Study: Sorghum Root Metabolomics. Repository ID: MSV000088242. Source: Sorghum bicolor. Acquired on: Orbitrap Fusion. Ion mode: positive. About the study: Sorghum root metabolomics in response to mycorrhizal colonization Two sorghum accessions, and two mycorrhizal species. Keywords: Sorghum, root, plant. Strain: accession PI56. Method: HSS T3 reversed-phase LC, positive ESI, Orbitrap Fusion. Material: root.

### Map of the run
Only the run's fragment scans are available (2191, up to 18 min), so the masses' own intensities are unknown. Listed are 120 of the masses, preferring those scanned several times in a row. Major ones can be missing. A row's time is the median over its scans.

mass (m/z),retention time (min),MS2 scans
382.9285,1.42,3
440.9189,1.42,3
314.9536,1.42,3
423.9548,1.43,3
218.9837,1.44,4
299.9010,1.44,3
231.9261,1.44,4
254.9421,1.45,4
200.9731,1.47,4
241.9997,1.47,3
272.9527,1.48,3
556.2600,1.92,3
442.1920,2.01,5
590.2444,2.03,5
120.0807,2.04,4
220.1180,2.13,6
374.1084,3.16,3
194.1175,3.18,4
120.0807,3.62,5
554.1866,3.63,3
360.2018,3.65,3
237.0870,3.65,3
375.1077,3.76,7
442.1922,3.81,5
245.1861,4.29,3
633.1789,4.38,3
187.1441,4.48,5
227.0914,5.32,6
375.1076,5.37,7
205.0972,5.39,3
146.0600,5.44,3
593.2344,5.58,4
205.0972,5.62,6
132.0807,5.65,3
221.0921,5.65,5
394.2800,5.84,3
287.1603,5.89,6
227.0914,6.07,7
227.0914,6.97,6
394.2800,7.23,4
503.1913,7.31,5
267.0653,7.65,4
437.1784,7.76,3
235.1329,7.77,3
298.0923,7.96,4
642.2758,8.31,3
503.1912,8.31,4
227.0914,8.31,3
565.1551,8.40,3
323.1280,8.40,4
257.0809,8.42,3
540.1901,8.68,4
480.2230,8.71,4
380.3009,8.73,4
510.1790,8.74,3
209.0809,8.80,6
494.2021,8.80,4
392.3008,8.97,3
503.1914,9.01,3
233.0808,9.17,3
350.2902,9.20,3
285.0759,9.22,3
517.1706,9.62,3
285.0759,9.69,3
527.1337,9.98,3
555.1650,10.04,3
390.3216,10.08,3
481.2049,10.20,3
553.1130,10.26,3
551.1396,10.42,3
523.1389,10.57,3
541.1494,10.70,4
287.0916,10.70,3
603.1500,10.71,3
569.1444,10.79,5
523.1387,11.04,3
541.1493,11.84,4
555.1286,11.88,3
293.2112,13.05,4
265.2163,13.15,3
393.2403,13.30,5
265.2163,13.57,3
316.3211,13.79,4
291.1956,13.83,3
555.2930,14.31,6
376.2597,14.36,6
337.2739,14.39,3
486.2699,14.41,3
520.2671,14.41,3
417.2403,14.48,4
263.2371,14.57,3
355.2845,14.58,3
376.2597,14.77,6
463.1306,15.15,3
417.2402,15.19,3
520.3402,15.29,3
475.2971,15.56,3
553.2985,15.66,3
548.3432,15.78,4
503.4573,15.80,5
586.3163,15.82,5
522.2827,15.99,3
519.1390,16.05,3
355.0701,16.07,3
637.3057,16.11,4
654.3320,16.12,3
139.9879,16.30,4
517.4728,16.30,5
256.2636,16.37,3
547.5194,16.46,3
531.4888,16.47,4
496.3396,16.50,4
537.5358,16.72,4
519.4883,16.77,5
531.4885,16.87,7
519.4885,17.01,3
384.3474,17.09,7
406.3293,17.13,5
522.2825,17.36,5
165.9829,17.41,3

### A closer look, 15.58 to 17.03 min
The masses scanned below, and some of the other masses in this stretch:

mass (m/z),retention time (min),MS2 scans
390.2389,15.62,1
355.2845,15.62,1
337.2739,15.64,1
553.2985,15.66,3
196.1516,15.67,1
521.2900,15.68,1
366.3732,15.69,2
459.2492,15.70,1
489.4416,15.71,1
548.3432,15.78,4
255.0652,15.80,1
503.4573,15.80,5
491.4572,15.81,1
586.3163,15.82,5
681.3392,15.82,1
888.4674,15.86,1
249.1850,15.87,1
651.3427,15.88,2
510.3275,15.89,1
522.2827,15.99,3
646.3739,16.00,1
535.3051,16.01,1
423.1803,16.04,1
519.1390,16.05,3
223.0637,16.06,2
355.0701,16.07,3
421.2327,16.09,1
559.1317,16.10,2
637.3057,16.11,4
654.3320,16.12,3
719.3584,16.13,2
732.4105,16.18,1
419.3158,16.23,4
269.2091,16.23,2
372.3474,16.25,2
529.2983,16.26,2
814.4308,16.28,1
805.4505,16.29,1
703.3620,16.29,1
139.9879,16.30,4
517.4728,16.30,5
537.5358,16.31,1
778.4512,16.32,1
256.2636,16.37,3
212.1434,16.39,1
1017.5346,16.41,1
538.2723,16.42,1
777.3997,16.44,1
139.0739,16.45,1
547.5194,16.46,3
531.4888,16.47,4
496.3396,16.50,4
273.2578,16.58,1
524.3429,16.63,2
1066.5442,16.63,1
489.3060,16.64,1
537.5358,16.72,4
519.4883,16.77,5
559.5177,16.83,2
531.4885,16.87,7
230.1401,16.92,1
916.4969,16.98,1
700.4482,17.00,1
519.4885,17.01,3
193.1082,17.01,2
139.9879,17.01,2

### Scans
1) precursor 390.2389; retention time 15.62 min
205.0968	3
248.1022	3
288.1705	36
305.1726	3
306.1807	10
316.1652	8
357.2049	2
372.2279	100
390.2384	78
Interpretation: Likely formula C21H31N3O4 ([M+H]+, ion C21H32N3O4+).
Candidates for C21H31N3O4 [M+H]+, with the chance of each: CC(C)(C)C(=O)Nc1cc(NC(=O)C(C)(C)C)c2c(c1O)C(C)(C)CC(=O)N2 (in silico) (10%); something else (90%)
Fragment ions: 390.2384 C21H32N3O4+ (precursor); 372.2279 C21H30N3O3+ (H2O lost); 316.1652 C17H22N3O3+ (C4H10O lost); 306.1807 C16H24N3O3+ (C5H8O lost); 288.1705 C16H22N3O2+ (C5H10O2 lost)

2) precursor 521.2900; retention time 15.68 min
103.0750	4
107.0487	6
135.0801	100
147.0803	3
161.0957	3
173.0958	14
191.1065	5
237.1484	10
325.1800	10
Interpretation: Tentative composition C32H41O6+.
Fragment ions: 237.1484 C14H21O3+; 191.1065 C12H15O2+; 173.0958 C12H13O+; 135.0801 C9H11O+; 107.0487 C7H7O+

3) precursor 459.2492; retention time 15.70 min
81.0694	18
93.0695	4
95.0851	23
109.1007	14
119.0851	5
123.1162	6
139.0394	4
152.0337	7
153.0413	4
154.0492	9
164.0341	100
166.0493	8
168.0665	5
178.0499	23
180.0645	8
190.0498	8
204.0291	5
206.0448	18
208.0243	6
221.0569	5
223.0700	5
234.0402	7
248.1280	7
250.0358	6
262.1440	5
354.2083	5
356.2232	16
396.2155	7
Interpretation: Likely formula C25H34N2O6 ([M+H]+, ion C25H35N2O6+).
Fragment ions: 396.2155 C24H30NO4+ (CH5NO2 lost); 248.1280 C14H18NO3+; 223.0700 C10H11N2O4+; 208.0243 C9H6NO5+; 206.0448 C10H8NO4+; 204.0291 C10H6NO4+; 190.0498 C10H8NO3+; 180.0645 C9H10NO3+; 178.0499 C9H8NO3+; 166.0493 C8H8NO3+; 164.0341 C8H6NO3+; 154.0492 C7H8NO3+; 152.0337 C7H6NO3+; 139.0394 C7H7O3+; 123.1162 C9H15+; 119.0851 C9H11+; 109.1007 C8H13+; 95.0851 C7H11+; 93.0695 C7H9+; 81.0694 C6H9+

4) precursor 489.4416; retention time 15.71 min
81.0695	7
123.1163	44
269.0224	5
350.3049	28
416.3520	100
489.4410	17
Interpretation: Tentative composition C31H57N2O2+.
Fragment ions: 489.4410 C31H57N2O2+ (precursor); 416.3520 C27H46NO2+ (C4H11N lost); 350.3049 C22H40NO2+ (C9H17N lost); 123.1163 C9H15+; 81.0695 C6H9+

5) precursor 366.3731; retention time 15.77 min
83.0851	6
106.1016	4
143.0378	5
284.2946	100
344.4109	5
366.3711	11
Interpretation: Composition C24H48NO+; not identified further.
Candidates for C24H47NO [M+H]+, with the chance of each: N-cyclohexyloctadecanamide, CCCCCCCCCCCCCCCCCC(=O)NC1CCCCC1 (12%); something else (88%)
Fragment ions: 366.3711 C24H48NO+ (precursor); 284.2946 C18H38NO+ (C6H10 lost); 83.0851 C6H11+

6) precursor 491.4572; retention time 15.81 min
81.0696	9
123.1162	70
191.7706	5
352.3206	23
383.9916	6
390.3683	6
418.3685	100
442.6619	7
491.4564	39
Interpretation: Likely formula C31H58N2O2 ([M+H]+, ion C31H59N2O2+).

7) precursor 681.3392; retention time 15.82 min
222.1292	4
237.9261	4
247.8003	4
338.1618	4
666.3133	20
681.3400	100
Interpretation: Tentative composition C40H50NaO8+. This ion alone may not settle the call.
Fragment ions: 681.3400 C40H50NaO8+ (precursor); 666.3133 C39H47NaO8+•

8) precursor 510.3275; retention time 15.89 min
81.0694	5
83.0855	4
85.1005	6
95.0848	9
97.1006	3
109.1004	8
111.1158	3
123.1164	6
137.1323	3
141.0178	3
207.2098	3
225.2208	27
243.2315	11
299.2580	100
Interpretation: Likely formula C24H44O10 ([M+NH4]+, ion C24H48NO10+). Class: Fatty Acyls.
Candidates for C24H44O10 [M+NH4]+, with the chance of each: CCCCCCCCCCCCCCC(=O)OCC(O)COC1OC(C(=O)O)C(O)C(O)C1O (in silico) (13%); CCCCCCCCCCCCCCC(=O)OCC(CO)OC1OC(C(=O)O)C(O)C(O)C1O (in silico) (4%); something else (83%)
Fragment ions: 299.2580 C18H35O3+; 243.2315 C15H31O2+; 225.2208 C15H29O+; 123.1164 C9H15+; 109.1004 C8H13+; 95.0848 C7H11+; 85.1005 C6H13+; 83.0855 C6H11+; 81.0694 C6H9+

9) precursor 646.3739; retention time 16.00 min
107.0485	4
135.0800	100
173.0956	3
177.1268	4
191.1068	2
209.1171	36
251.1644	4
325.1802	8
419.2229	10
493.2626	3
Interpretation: Likely formula C39H48O7 ([M+NH4]+, ion C39H52NO7+). Class: Benzene and substituted derivatives.
Candidates for C39H48O7 [M+NH4]+, with the chance of each: CC(C)OCC(O)COc1ccc(C(C)(C)c2ccc(OCC(O)COc3ccc(C(C)(C)c4ccc(O)cc4)cc3)cc2)cc1 (in silico) (14%); CC(C)Oc1ccc(C(C)(C)c2ccc(OCC(O)COc3ccc(C(C)(C)c4ccc(OCC(O)CO)cc4)cc3)cc2)cc1 (in silico) (4%); something else (82%)
Fragment ions: 209.1171 C12H17O3+; 135.0800 C9H11O+

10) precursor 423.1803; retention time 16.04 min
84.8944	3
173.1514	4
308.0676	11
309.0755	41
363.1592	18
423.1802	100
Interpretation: Composition C25H27O6+; not identified further.
Fragment ions: 423.1802 C25H27O6+ (precursor); 309.0755 C18H13O5+ (C7H14O lost); 308.0676 C18H12O5+•

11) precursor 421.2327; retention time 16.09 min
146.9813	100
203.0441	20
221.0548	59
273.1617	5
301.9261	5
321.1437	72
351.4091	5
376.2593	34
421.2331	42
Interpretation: Likely formula C18H39O7P ([M+Na]+, ion C18H39NaO7P+). Class: Organic phosphoric acids and derivatives.
Candidates for C18H39O7P [M+Na]+, with the chance of each: Tri(butoxyethyl)phosphate, CCCCOCCOP(=O)(OCCOCCCC)OCCOCCCC (17%); something else (83%)
Fragment ions: 421.2331 C18H39NaO7P+ (precursor); 221.0548 C6H15NaO5P+; 203.0441 C6H13NaO4P+; 146.9813 C2H5NaO4P+

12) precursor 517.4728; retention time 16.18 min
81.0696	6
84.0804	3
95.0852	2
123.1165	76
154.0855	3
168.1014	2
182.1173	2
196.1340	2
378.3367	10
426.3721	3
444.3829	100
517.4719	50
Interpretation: Formula C33H60N2O2 ([M+H]+), rings plus double bonds: 5. No structure assigned.
Fragment ions: 517.4719 C33H61N2O2+ (precursor); 444.3829 C29H50NO2+ (C4H11N lost); 123.1165 C9H15+; 81.0696 C6H9+

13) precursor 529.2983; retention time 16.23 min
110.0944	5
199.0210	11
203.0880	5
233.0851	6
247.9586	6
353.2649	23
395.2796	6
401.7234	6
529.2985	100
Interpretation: Likely formula C25H46O10 ([M+Na]+, ion C25H46NaO10+).
Fragment ions: 529.2985 C25H46NaO10+ (precursor); 353.2649 C19H38NaO4+ (C6H8O6 lost); 203.0880 C7H16NaO5+; 199.0210 C6H8NaO6+

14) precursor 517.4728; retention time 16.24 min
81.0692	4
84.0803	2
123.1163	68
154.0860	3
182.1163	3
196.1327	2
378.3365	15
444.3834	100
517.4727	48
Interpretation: Ion C33H61N2O2+; neutral C33H60N2O2, RDBE 5; structure open.
Fragment ions: 517.4727 C33H61N2O2+ (precursor); 444.3834 C29H50NO2+ (C4H11N lost); 378.3365 C24H44NO2+ (C9H17N lost); 123.1163 C9H15+; 81.0692 C6H9+

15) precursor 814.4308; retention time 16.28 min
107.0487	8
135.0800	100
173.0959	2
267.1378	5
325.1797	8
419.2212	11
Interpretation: Likely CC(C)(c1ccc(O)cc1)c1ccc(OCC(O)COc2ccc(C(C)(C)c3ccc(OCC(O)COc4ccc(C(C)(C)c5ccc(O)cc5)cc4)cc3)cc2)cc1 (C51H56O8, [M+NH4]+). Class: Benzene and substituted derivatives.
Candidates for C51H56O8 [M+NH4]+, with the chance of each: CC(C)(c1ccc(O)cc1)c1ccc(OCC(O)COc2ccc(C(C)(C)c3ccc(OCC(O)COc4ccc(C(C)(C)c5ccc(O)cc5)cc4)cc3)cc2)cc1 (72%); something else (28%)
Fragment ions: 419.2212 C27H31O4+; 325.1797 C21H25O3+; 267.1378 C18H19O2+; 135.0800 C9H11O+; 107.0487 C7H7O+

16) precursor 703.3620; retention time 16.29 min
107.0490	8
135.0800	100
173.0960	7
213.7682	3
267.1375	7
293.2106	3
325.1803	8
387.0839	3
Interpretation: Fragments with one fitting formula: 135.0800 C9H11O+, 107.0490 C7H7O+.

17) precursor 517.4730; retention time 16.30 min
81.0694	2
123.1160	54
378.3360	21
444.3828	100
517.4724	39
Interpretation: C33H61N2O2+ fits the precursor's mass; [M+H]+ of C33H60N2O2. Structure not assigned.
Fragment ions: 517.4724 C33H61N2O2+ (precursor); 444.3828 C29H50NO2+ (C4H11N lost); 378.3360 C24H44NO2+ (C9H17N lost); 123.1160 C9H15+

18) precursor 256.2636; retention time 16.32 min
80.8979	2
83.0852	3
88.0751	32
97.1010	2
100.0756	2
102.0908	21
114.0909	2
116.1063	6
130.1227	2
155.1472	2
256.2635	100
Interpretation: Formula C16H33NO, ion [M+H]+. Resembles Palmitamide (CCCCCCCCCCCCCCCC(N)=O) but not peak for peak; possibly an isomer. Chain isomers are possible. (Lipids and lipid-like molecules > Fatty Acyls).
Fragment ions: 256.2635 C16H34NO+ (precursor); 130.1227 C7H16NO+ (C9H18 lost); 116.1063 C6H14NO+ (C10H20 lost); 102.0908 C5H12NO+ (C11H22 lost); 100.0756 C5H10NO+ (C11H24 lost); 97.1010 C7H13+ (C9H21NO lost); 88.0751 C4H10NO+ (C12H24 lost); 83.0852 C6H11+ (C10H23NO lost)

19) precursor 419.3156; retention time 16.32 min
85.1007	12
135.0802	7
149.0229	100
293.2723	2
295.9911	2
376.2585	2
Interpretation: Likely formula C26H42O4 ([M+H]+, ion C26H43O4+). Class: Benzene and substituted derivatives.
Fragment ions: 149.0229 C8H5O3+; 135.0802 C9H11O+; 85.1007 C6H13+

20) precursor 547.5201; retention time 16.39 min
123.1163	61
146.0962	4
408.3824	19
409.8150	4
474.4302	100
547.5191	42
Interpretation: Composition C35H67N2O2+; not identified further.
Fragment ions: 547.5191 C35H67N2O2+ (precursor); 474.4302 C31H56NO2+ (C4H11N lost); 408.3824 C26H50NO2+ (C9H17N lost); 146.0962 C10H12N+; 123.1163 C9H15+

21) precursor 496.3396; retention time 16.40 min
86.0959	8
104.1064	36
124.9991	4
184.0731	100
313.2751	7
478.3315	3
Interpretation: [M+H]+ of LPC 16:0, C24H50NO7P (rule-based lipid annotation). The spectrum gives chain length, not branching or attachment site.
Fragment ions: 184.0731 C5H15NO4P+; 124.9991 C2H6O4P+; 104.1064 C5H14NO+; 86.0959 C5H12N+

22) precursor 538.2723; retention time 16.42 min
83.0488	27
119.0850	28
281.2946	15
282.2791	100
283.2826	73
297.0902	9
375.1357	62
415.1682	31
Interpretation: Fragments with one fitting formula: 119.0850 C9H11+, 83.0488 C5H7O+.

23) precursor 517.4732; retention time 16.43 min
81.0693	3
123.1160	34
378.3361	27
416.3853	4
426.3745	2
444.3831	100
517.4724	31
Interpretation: Formula only (level 4): C33H60N2O2, [M+H]+.
Fragment ions: 517.4724 C33H61N2O2+ (precursor); 444.3831 C29H50NO2+ (C4H11N lost); 378.3361 C24H44NO2+ (C9H17N lost); 123.1160 C9H15+

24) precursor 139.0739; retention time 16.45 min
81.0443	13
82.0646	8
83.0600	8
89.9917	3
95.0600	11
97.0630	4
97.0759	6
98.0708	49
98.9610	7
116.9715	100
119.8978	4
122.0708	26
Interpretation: Fragments with one fitting formula: 122.0708 C6H8N3+, 98.0708 C4H8N3+, 97.0759 C5H9N2+, 95.0600 C5H7N2+, 83.0600 C4H7N2+, 82.0646 C5H8N+, 81.0443 C4H5N2+.

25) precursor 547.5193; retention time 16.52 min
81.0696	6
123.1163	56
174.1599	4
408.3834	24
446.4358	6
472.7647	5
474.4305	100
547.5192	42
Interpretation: Likely formula C35H66N2O2 ([M+H]+, ion C35H67N2O2+).

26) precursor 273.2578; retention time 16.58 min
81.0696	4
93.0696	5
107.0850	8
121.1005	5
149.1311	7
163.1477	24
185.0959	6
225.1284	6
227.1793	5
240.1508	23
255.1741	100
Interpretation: Fragments with one fitting formula: 163.1477 C12H19+, 107.0850 C8H11+, 93.0696 C7H9+.

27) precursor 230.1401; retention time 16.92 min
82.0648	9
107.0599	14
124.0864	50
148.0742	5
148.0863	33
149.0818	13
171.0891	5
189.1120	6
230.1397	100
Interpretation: Composition C12H16N5+; not identified further. Class: Diazines.
Fragment ions: 230.1397 C12H16N5+ (precursor); 189.1120 C10H13N4+ (C2H3N lost); 149.0818 C7H9N4+ (C5H7N lost); 148.0863 C8H10N3+ (C4H6N2 lost); 148.0742 C7H8N4+•; 124.0864 C6H10N3+ (C6H6N2 lost); 107.0599 C6H7N2+ (C6H9N3 lost); 82.0648 C5H8N+ (C7H8N4 lost)

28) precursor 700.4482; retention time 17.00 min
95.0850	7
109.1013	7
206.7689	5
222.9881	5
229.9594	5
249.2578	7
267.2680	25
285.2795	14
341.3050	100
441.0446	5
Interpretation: Composition C33H66NO14+; not identified further.

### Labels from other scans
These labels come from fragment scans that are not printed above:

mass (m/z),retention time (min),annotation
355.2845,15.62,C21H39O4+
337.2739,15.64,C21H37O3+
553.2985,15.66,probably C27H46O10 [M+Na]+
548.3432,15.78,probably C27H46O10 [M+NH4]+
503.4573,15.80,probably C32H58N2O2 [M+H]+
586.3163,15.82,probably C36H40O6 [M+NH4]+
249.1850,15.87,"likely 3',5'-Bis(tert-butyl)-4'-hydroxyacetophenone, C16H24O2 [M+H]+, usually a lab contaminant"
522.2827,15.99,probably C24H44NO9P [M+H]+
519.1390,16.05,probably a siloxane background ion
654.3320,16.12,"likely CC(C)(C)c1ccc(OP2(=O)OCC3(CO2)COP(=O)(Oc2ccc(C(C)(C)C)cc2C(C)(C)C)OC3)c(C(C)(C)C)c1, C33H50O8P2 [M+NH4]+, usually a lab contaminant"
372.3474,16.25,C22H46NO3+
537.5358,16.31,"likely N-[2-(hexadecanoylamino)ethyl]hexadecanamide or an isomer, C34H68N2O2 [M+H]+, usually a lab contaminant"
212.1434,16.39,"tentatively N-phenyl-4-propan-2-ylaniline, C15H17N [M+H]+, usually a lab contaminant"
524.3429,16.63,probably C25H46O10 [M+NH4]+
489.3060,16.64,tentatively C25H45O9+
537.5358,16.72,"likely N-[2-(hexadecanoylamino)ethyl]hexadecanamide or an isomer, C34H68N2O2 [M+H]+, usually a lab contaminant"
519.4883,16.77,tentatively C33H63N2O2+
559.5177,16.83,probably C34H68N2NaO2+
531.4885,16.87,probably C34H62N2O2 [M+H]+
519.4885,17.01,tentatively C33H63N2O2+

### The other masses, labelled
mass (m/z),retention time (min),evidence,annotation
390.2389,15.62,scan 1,probably C21H31N3O4 [M+H]+
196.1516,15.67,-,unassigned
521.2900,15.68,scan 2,tentatively C32H41O6+
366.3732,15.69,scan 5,C24H48NO+
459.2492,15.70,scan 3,probably C25H34N2O6 [M+H]+
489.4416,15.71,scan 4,tentatively C31H57N2O2+
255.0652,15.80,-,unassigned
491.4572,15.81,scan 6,probably C31H58N2O2 [M+H]+
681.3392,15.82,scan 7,tentatively C40H50NaO8+
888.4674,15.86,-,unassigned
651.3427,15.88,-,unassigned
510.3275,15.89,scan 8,probably C24H44O10 [M+NH4]+
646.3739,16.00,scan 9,probably C39H48O7 [M+NH4]+
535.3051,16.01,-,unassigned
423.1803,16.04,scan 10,C25H27O6+
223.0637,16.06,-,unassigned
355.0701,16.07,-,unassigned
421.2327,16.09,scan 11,probably C18H39O7P [M+Na]+
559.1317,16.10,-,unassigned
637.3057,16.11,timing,"probably [M+H]+ of the molecule that gives 654.3320 (C33H50O8P2), usually a lab contaminant"
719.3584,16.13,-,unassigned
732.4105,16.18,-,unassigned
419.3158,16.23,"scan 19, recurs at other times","probably C26H42O4 [M+H]+ (perhaps background, or a peak's tail)"
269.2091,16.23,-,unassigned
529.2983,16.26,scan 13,probably C25H46O10 [M+Na]+
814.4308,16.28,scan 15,"likely CC(C)(c1ccc(O)cc1)c1ccc(OCC(O)COc2ccc(C(C)(C)c3ccc(OCC(O)COc4ccc(C(C)(C)c5ccc(O)cc5)cc4)cc3)cc2)cc1, C51H56O8 [M+NH4]+, usually a lab contaminant"
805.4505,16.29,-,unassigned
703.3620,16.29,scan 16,unassigned
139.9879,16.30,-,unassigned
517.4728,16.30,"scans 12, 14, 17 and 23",probably C33H60N2O2 [M+H]+
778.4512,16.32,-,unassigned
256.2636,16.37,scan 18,"tentatively Palmitamide or an isomer, C16H33NO [M+H]+, usually a lab contaminant"
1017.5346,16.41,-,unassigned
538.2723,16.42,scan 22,unassigned
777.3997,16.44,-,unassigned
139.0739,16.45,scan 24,unassigned
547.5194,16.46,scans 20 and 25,probably C35H66N2O2 [M+H]+
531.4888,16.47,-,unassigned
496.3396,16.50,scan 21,"LPC 16:0, C24H50NO7P [M+H]+"
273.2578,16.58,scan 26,unassigned
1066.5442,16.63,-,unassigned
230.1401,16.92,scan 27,C12H16N5+
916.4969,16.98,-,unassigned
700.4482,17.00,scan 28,probably C33H66NO14+
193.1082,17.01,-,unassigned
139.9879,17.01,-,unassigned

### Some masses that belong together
- At 16.12 min, 2 masses probably come from one molecule, likely CC(C)(C)c1ccc(OP2(=O)OCC3(CO2)COP(=O)(Oc2ccc(C(C)(C)C)cc2C(C)(C)C)OC3)c(C(C)(C)C)c1 (C33H50O8P2), usually a lab contaminant: 654.3320 [M+NH4]+ and 637.3057 [M+H]+.